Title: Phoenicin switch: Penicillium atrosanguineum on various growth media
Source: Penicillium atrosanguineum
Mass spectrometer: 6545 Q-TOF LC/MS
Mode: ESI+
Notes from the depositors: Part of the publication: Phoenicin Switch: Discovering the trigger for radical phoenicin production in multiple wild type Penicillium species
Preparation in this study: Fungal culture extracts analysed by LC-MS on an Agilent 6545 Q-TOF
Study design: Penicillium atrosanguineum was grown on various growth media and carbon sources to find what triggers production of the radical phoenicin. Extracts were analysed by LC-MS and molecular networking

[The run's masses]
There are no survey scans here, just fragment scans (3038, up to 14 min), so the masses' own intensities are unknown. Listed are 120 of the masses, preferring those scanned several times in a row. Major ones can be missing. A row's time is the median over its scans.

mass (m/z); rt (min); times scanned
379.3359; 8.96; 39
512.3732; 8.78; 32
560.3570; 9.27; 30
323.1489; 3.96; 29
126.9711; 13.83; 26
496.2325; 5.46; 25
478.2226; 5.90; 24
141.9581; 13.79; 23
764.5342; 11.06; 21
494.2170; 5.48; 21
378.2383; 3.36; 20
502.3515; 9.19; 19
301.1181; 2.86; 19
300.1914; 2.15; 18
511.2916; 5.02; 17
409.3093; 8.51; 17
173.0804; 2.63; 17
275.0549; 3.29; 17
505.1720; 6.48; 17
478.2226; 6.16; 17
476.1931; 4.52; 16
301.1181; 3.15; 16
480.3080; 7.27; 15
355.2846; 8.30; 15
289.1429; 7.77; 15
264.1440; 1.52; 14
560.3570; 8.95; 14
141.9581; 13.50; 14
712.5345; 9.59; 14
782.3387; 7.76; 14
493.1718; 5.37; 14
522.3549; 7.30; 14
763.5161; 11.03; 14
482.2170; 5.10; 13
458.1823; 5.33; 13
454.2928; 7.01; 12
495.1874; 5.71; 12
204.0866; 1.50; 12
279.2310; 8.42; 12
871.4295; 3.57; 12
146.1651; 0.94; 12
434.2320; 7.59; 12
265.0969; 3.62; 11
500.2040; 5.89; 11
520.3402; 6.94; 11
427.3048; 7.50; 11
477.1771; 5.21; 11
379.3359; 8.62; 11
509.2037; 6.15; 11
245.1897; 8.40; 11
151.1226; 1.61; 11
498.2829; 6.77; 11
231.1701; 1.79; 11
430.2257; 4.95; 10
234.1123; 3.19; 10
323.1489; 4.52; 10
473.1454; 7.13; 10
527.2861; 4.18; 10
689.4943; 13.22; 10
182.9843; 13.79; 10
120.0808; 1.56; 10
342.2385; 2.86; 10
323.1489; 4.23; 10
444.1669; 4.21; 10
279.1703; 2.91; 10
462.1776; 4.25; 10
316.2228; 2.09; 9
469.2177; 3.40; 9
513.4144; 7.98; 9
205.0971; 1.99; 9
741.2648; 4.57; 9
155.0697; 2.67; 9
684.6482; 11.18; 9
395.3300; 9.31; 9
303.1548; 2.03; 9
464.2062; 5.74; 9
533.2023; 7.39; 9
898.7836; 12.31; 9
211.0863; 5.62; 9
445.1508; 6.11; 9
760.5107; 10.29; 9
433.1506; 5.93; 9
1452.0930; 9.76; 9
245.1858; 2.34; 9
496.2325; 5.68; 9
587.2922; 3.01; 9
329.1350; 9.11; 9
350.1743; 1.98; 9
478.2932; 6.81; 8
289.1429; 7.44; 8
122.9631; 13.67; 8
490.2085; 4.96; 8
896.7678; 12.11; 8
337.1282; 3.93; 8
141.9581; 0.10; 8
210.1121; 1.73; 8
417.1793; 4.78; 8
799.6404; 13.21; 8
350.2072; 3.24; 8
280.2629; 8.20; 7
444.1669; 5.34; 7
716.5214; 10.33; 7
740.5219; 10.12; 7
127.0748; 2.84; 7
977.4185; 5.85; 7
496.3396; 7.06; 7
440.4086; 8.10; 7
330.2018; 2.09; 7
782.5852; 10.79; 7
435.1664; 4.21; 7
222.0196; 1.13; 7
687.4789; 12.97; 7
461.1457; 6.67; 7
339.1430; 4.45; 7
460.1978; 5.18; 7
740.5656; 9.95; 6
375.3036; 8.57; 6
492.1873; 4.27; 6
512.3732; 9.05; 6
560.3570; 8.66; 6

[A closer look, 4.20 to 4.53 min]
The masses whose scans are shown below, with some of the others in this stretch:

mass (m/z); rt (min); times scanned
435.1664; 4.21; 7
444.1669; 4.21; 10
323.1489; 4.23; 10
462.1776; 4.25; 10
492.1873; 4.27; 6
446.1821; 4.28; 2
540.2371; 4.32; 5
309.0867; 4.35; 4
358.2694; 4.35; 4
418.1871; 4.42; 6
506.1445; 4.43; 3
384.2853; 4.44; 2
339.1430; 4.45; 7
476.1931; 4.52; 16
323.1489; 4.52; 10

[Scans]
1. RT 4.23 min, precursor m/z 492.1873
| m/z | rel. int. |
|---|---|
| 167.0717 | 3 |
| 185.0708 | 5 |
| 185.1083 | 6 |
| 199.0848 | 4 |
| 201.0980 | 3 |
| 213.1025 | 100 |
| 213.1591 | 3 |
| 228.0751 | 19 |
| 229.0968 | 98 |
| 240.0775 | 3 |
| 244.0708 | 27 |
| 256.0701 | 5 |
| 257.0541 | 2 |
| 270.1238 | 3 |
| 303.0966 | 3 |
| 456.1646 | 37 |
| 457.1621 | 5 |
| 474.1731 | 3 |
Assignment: C25H26N5O6+; most likely C25H25N5O6 as [M+H]+. No structure assigned. This scan alone may not settle the call. Estimated probability 0.88.
Candidates for C25H25N5O6 [M+H]+, with the chance of each:
  10% CC1(CO)NC2N(C1=O)c1ccccc1C2(O)CC1C(=O)NC(C)(O)c2nc3ccccc3c(=O)n21 (in silico)
  90% something else

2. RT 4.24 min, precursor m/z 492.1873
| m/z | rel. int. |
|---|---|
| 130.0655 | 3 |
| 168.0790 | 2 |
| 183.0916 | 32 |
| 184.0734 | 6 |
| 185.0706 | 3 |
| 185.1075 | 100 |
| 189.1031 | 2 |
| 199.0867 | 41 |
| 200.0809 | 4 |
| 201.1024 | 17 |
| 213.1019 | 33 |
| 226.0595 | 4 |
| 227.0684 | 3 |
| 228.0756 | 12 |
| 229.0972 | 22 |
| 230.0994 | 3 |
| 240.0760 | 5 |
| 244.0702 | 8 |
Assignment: Composition C25H26N5O6+; not identified further. This scan alone may not settle the call. Estimated probability 0.96.

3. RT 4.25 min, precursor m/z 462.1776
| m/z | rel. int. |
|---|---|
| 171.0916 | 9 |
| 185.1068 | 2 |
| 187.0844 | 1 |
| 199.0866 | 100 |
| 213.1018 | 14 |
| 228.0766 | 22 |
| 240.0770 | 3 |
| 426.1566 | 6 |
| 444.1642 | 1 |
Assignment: Assigned ions: 228.0766 C12H10N3O2+, 199.0866 C12H11N2O+. C24H24N5O5+; most likely C24H23N5O5 as [M+H]+. No structure assigned. Estimated probability 0.96. Class: Diazanaphthalenes.
Candidates for C24H23N5O5 [M+H]+, with the chance of each:
  17% 3-hydroxyfumiquinazoline a, CC1NC2N(C1=O)c1ccccc1C2(O)CC1C(=O)NC(C)(O)c2nc3ccccc3c(=O)n21
  83% something else

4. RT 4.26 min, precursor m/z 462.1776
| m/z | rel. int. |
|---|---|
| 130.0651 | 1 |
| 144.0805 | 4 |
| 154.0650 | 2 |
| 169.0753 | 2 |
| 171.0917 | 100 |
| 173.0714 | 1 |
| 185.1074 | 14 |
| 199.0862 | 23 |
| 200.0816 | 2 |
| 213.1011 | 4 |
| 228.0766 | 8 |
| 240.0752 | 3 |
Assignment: Peaks explained: 199.0862 C12H11N2O+, 171.0917 C11H11N2+. Tentative composition C24H24N5O5+. Estimated probability 0.89. Class: Diazanaphthalenes.

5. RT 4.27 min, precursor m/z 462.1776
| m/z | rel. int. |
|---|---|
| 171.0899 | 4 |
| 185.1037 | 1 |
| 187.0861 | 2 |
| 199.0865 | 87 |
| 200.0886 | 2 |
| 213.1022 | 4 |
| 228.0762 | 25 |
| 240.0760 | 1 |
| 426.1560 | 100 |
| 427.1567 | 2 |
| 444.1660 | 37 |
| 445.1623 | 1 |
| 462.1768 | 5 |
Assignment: Assigned product ions: 444.1660 C24H22N5O4+, 426.1560 C24H20N5O3+, 228.0762 C12H10N3O2+, 199.0865 C12H11N2O+. C24H24N5O5+; most likely C24H23N5O5 as [M+H]+. No structure assigned. Estimated probability 0.98.
Candidates for C24H23N5O5 [M+H]+, with the chance of each:
  18% 3-hydroxyfumiquinazoline a, CC1NC2N(C1=O)c1ccccc1C2(O)CC1C(=O)NC(C)(O)c2nc3ccccc3c(=O)n21
  82% something else

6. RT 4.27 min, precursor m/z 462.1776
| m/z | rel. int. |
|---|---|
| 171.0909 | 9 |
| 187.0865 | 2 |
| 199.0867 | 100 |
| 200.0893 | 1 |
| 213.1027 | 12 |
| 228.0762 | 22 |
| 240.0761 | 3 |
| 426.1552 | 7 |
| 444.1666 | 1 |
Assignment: C24H24N5O5+; most likely C24H23N5O5 as [M+H]+. No structure assigned. Estimated probability 0.96.
Candidates for C24H23N5O5 [M+H]+, with the chance of each:
  17% 3-hydroxyfumiquinazoline a, CC1NC2N(C1=O)c1ccccc1C2(O)CC1C(=O)NC(C)(O)c2nc3ccccc3c(=O)n21
  83% something else

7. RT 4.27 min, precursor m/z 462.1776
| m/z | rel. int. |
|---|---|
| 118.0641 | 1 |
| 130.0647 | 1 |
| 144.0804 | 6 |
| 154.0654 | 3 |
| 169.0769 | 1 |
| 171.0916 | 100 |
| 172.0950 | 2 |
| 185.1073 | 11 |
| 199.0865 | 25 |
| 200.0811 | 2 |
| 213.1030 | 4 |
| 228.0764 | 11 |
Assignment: Tentative composition C24H24N5O5+. Estimated probability 0.89. Class: Diazanaphthalenes.

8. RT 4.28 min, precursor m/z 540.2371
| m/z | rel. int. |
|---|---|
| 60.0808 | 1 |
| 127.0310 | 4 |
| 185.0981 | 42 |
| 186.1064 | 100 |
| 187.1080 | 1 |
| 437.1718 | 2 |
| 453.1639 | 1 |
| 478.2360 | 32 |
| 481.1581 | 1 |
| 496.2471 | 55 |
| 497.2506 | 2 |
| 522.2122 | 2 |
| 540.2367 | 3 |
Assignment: Losses from the precursor: CO2 to 496.2471. Candidate ion formulas, none certain: C25H38N3O8S+, score 0.38.

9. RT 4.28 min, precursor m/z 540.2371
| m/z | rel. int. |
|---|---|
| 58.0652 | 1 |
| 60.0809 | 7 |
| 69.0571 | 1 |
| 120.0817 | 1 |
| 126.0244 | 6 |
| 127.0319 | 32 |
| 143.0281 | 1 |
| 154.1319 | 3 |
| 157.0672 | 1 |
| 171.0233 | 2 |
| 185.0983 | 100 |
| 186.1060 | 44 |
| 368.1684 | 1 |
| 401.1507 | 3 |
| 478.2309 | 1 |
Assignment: Small ions: 60.0809 C3H10N+. Candidate ion formulas, none certain: C25H38N3O8S+, score 0.36.

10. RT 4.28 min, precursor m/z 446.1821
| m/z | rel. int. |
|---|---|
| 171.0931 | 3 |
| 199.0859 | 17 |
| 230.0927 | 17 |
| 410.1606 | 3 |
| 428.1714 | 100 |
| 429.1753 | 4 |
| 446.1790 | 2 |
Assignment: C24H23N5O4, seen as [M+H]+. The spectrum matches Fumiquinazoline a, CC1NC2N(C1=O)c1ccccc1C2(O)CC1C(=O)NC(C)c2nc3ccccc3c(=O)n21 (MSI level 2).

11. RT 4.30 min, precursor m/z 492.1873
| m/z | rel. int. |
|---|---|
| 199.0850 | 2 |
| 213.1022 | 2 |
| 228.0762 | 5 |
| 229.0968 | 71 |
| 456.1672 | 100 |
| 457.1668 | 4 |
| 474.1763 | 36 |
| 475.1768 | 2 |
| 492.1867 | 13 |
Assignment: C25H26N5O6+; most likely C25H25N5O6 as [M+H]+. No structure assigned. Estimated probability 0.94. Class: Diazanaphthalenes.
Candidates for C25H25N5O6 [M+H]+, with the chance of each:
  11% CC1(CO)NC2N(C1=O)c1ccccc1C2(O)CC1C(=O)NC(C)(O)c2nc3ccccc3c(=O)n21 (in silico)
  89% something else

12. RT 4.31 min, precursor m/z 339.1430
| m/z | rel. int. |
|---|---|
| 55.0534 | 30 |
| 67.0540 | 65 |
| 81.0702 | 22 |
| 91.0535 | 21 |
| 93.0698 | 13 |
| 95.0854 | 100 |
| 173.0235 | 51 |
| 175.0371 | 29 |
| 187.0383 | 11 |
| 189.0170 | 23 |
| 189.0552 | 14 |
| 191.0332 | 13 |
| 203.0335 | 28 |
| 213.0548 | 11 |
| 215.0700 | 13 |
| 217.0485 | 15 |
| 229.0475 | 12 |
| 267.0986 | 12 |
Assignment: Fragments: 95.0854 C7H11+, 81.0702 C6H9+, 67.0540 C5H7+, 55.0534 C4H7+. C17H23O7+; most likely C17H22O7 as [M+H]+. No structure assigned. Estimated probability 0.92.

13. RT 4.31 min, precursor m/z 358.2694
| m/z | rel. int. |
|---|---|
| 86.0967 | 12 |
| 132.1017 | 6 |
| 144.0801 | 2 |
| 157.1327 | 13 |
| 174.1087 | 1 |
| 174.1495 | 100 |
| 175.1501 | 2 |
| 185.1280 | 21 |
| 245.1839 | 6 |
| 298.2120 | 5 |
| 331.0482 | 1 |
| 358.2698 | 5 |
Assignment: Fragment formulas: 298.2120 C15H28N3O3+, 185.1280 C9H17N2O2+, 174.1495 C9H20NO2+, 157.1327 C8H17N2O+, 132.1017 C6H14NO2+, 86.0967 C5H12N+. C18H36N3O4+; most likely C18H35N3O4 as [M+H]+. No structure assigned. Estimated probability 0.99. Class: Polypeptides.

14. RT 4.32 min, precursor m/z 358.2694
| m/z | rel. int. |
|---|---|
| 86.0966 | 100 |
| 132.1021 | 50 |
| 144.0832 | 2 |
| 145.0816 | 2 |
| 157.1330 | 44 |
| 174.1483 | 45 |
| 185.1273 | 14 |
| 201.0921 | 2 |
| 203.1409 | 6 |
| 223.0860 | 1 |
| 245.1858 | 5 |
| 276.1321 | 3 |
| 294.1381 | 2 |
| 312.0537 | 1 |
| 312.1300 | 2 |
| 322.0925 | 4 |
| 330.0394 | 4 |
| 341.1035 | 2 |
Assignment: C18H36N3O4+; most likely C18H35N3O4 as [M+H]+. No structure assigned. Estimated probability 0.88. Class: Polypeptides.

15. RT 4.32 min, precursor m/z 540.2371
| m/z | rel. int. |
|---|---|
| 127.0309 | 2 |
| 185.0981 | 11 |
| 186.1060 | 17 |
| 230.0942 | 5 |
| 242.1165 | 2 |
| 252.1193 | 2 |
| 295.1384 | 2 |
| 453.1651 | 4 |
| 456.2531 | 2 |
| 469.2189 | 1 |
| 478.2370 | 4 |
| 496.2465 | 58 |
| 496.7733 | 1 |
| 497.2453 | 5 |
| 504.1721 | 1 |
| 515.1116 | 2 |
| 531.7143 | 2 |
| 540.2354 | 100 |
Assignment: Losses from the precursor: CO2 to 496.2465. Candidate ion formulas, none certain: C25H38N3O8S+, score 0.26.

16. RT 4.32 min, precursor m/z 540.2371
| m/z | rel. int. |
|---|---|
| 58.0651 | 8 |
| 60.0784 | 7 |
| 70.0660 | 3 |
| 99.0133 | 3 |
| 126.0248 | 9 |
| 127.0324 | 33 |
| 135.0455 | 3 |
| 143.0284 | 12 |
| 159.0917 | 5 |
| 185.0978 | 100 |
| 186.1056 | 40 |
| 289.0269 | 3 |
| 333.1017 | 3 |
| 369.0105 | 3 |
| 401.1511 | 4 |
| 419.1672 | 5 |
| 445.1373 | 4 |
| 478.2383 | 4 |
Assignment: Small ions: 58.0651 C3H8N+. Candidate ion formulas, none certain: C25H38N3O8S+, score 0.09.

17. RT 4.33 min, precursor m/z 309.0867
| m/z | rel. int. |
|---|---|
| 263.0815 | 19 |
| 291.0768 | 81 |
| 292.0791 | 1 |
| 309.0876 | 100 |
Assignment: C17H13N2O4+; most likely C17H12N2O4 as [M+H]+. No structure assigned. Estimated probability 0.96.
Candidates for C17H12N2O4 [M+H]+, with the chance of each:
  43% Flazin, O=C(O)c1cc2c([nH]c3ccccc32)c(-c2ccc(CO)o2)n1
  8% Chaetominedione, O=c1[nH]c(=O)c(-c2ccc(CO)o2)c2[nH]c3ccccc3cc1-2
  4% O=C(O)CN1C(=O)c2ccccc2N2C(=O)c3ccccc3C12
  45% something else

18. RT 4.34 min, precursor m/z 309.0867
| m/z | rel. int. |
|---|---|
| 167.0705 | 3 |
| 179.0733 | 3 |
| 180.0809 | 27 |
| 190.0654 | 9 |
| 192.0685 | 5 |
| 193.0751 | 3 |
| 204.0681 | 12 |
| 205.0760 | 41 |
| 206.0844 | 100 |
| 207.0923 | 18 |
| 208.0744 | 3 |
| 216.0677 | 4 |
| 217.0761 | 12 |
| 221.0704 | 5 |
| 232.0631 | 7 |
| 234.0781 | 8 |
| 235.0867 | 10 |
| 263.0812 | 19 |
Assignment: C17H13N2O4+; most likely C17H12N2O4 as [M+H]+. No structure assigned. Estimated probability 0.99.
Candidates for C17H12N2O4 [M+H]+, with the chance of each:
  47% Flazin, O=C(O)c1cc2c([nH]c3ccccc32)c(-c2ccc(CO)o2)n1
  8% O=C1c2ccncc2-c2[nH]c(=O)c3cc(CO)c(CO)cc3c21
  7% O=C1c2ncccc2-c2[nH]c(=O)c3cc(CO)c(CO)cc3c21
  6% O=C1c2cnccc2-c2[nH]c(=O)c3cc(CO)c(CO)cc3c21
  3% Cc1c(C(=O)O)cc2n(c1=O)C(O)c1cc3ccccc3nc1-2 (in silico)
  29% something else

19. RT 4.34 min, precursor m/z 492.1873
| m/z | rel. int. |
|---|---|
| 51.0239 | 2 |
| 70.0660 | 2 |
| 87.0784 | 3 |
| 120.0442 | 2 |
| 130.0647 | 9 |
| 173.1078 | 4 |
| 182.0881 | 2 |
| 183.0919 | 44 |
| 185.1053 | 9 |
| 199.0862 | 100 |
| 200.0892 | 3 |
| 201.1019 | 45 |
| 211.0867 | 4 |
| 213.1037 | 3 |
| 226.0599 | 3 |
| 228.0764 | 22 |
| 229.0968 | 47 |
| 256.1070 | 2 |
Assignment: Composition C25H26N5O6+; not identified further. Estimated probability 0.96. Class: Diazanaphthalenes. This scan alone may not settle the call.

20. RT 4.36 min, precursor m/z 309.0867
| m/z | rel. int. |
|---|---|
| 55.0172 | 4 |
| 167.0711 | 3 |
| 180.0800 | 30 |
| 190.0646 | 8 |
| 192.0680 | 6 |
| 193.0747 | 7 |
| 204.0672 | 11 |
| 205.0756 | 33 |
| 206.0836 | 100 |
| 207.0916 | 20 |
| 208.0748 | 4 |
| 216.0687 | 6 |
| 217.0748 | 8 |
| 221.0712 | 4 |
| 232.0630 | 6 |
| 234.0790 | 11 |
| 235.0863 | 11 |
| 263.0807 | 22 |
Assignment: C17H13N2O4+; most likely C17H12N2O4 as [M+H]+. No structure assigned. Estimated probability 0.99.
Candidates for C17H12N2O4 [M+H]+, with the chance of each:
  47% Flazin, O=C(O)c1cc2c([nH]c3ccccc32)c(-c2ccc(CO)o2)n1
  8% O=C1c2ccncc2-c2[nH]c(=O)c3cc(CO)c(CO)cc3c21
  7% O=C1c2ncccc2-c2[nH]c(=O)c3cc(CO)c(CO)cc3c21
  6% O=C1c2cnccc2-c2[nH]c(=O)c3cc(CO)c(CO)cc3c21
  3% Cc1c(C(=O)O)cc2n(c1=O)C(O)c1cc3ccccc3nc1-2 (in silico)
  29% something else

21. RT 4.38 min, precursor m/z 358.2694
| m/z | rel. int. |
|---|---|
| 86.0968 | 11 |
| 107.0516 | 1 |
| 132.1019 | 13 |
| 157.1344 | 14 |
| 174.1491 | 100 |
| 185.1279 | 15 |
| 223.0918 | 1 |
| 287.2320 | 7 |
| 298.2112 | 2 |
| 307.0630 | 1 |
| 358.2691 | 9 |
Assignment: C18H36N3O4+; most likely C18H35N3O4 as [M+H]+. No structure assigned. Estimated probability 0.99. Class: Polypeptides.

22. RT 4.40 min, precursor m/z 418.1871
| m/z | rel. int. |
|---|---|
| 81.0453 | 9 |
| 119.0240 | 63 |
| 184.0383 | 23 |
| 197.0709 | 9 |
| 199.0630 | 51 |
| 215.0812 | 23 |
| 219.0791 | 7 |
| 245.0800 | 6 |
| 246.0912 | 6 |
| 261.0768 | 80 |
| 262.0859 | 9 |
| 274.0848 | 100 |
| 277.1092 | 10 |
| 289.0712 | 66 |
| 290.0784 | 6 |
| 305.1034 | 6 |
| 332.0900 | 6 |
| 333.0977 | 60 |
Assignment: Assigned product ions: 289.0712 C16H9N4O2+, 261.0768 C15H9N4O+. C23H24N5O3+; most likely C23H23N5O3 as [M+H]+. No structure assigned. Estimated probability 0.92.

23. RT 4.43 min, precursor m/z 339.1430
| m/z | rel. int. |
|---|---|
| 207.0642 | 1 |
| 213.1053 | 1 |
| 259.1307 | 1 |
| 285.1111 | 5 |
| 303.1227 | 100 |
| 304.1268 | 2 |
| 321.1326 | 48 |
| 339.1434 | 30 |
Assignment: C17H23O7+; most likely C17H22O7 as [M+H]+. No structure assigned. Estimated probability 0.85.

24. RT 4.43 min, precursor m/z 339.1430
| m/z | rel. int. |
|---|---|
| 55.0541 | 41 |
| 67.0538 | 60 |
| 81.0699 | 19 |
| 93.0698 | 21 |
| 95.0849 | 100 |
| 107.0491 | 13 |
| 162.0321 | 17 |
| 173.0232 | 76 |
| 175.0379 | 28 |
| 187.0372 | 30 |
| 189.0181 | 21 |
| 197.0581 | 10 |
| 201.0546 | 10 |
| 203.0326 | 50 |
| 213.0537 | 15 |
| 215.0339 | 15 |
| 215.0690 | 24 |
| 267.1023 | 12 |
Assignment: C17H23O7+; most likely C17H22O7 as [M+H]+. No structure assigned. Estimated probability 0.92.

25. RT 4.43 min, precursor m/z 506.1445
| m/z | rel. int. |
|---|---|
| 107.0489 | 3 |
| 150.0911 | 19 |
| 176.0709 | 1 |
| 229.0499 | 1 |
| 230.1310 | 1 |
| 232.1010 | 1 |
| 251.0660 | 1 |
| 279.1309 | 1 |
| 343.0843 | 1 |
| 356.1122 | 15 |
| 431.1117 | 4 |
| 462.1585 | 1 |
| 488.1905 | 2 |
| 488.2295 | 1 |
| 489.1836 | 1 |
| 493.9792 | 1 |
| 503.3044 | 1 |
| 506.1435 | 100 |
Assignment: Losses from the precursor: C2H5NO2 to 431.1117. Tentative composition C27H24NO9+. Estimated probability 0.61.

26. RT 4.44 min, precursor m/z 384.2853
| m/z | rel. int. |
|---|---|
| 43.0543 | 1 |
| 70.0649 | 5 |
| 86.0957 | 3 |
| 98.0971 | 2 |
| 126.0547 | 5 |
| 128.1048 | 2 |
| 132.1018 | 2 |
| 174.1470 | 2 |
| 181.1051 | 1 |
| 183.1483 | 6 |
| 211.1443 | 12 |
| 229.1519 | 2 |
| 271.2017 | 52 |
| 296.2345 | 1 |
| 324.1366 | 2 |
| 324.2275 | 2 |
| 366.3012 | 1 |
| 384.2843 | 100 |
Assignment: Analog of diprotin A (CCC(C)C(N)C(=O)N1CCCC1C(=O)NC(C(=O)O)C(C)CC); mass difference +42.0470, +C3H6. Ion C20H38N3O4+, neutral C20H37N3O4. The link is tentative.

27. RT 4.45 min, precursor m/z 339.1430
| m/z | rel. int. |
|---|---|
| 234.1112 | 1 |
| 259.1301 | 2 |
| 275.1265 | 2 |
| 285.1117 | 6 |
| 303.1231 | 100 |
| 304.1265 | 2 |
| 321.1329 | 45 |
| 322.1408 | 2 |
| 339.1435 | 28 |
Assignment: C17H23O7+; most likely C17H22O7 as [M+H]+. No structure assigned. Estimated probability 0.85.

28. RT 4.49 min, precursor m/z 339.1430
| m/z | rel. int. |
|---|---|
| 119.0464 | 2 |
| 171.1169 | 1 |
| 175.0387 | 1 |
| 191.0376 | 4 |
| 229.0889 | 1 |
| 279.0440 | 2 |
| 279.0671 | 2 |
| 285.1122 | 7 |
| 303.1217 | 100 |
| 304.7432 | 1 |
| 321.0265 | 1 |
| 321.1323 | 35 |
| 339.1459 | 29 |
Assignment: Fragments: 321.1323 C17H21O6+, 303.1217 C17H19O5+, 285.1122 C17H17O4+. C17H23O7+; most likely C17H22O7 as [M+H]+. No structure assigned. Estimated probability 0.85.

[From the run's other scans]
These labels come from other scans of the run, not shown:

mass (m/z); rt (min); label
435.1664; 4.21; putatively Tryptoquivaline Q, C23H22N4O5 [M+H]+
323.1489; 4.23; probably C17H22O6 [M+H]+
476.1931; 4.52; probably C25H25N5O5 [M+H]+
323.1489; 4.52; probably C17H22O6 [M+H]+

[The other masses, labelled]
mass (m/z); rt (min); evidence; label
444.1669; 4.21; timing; probably [M+H-H2O]+ of the molecule that gives 462.1776 (C24H23N5O5)
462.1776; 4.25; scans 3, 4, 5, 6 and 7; probably C24H23N5O5 [M+H]+
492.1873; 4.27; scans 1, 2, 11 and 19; probably C25H25N5O6 [M+H]+
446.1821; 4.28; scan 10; putatively Fumiquinazoline a, C24H23N5O4 [M+H]+
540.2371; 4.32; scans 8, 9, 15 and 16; not assigned
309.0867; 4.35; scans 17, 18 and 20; probably C17H12N2O4 [M+H]+
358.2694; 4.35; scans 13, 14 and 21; probably C18H35N3O4 [M+H]+
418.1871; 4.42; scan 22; probably C23H23N5O3 [M+H]+
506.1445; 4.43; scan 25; tentatively C27H24NO9+
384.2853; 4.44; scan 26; C20H38N3O4+
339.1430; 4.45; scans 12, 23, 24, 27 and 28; probably C17H22O7 [M+H]+

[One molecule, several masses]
- At 4.25 min, 2 masses probably come from one molecule, C24H23N5O5: 462.1776 [M+H]+ and 444.1669 [M+H-H2O]+.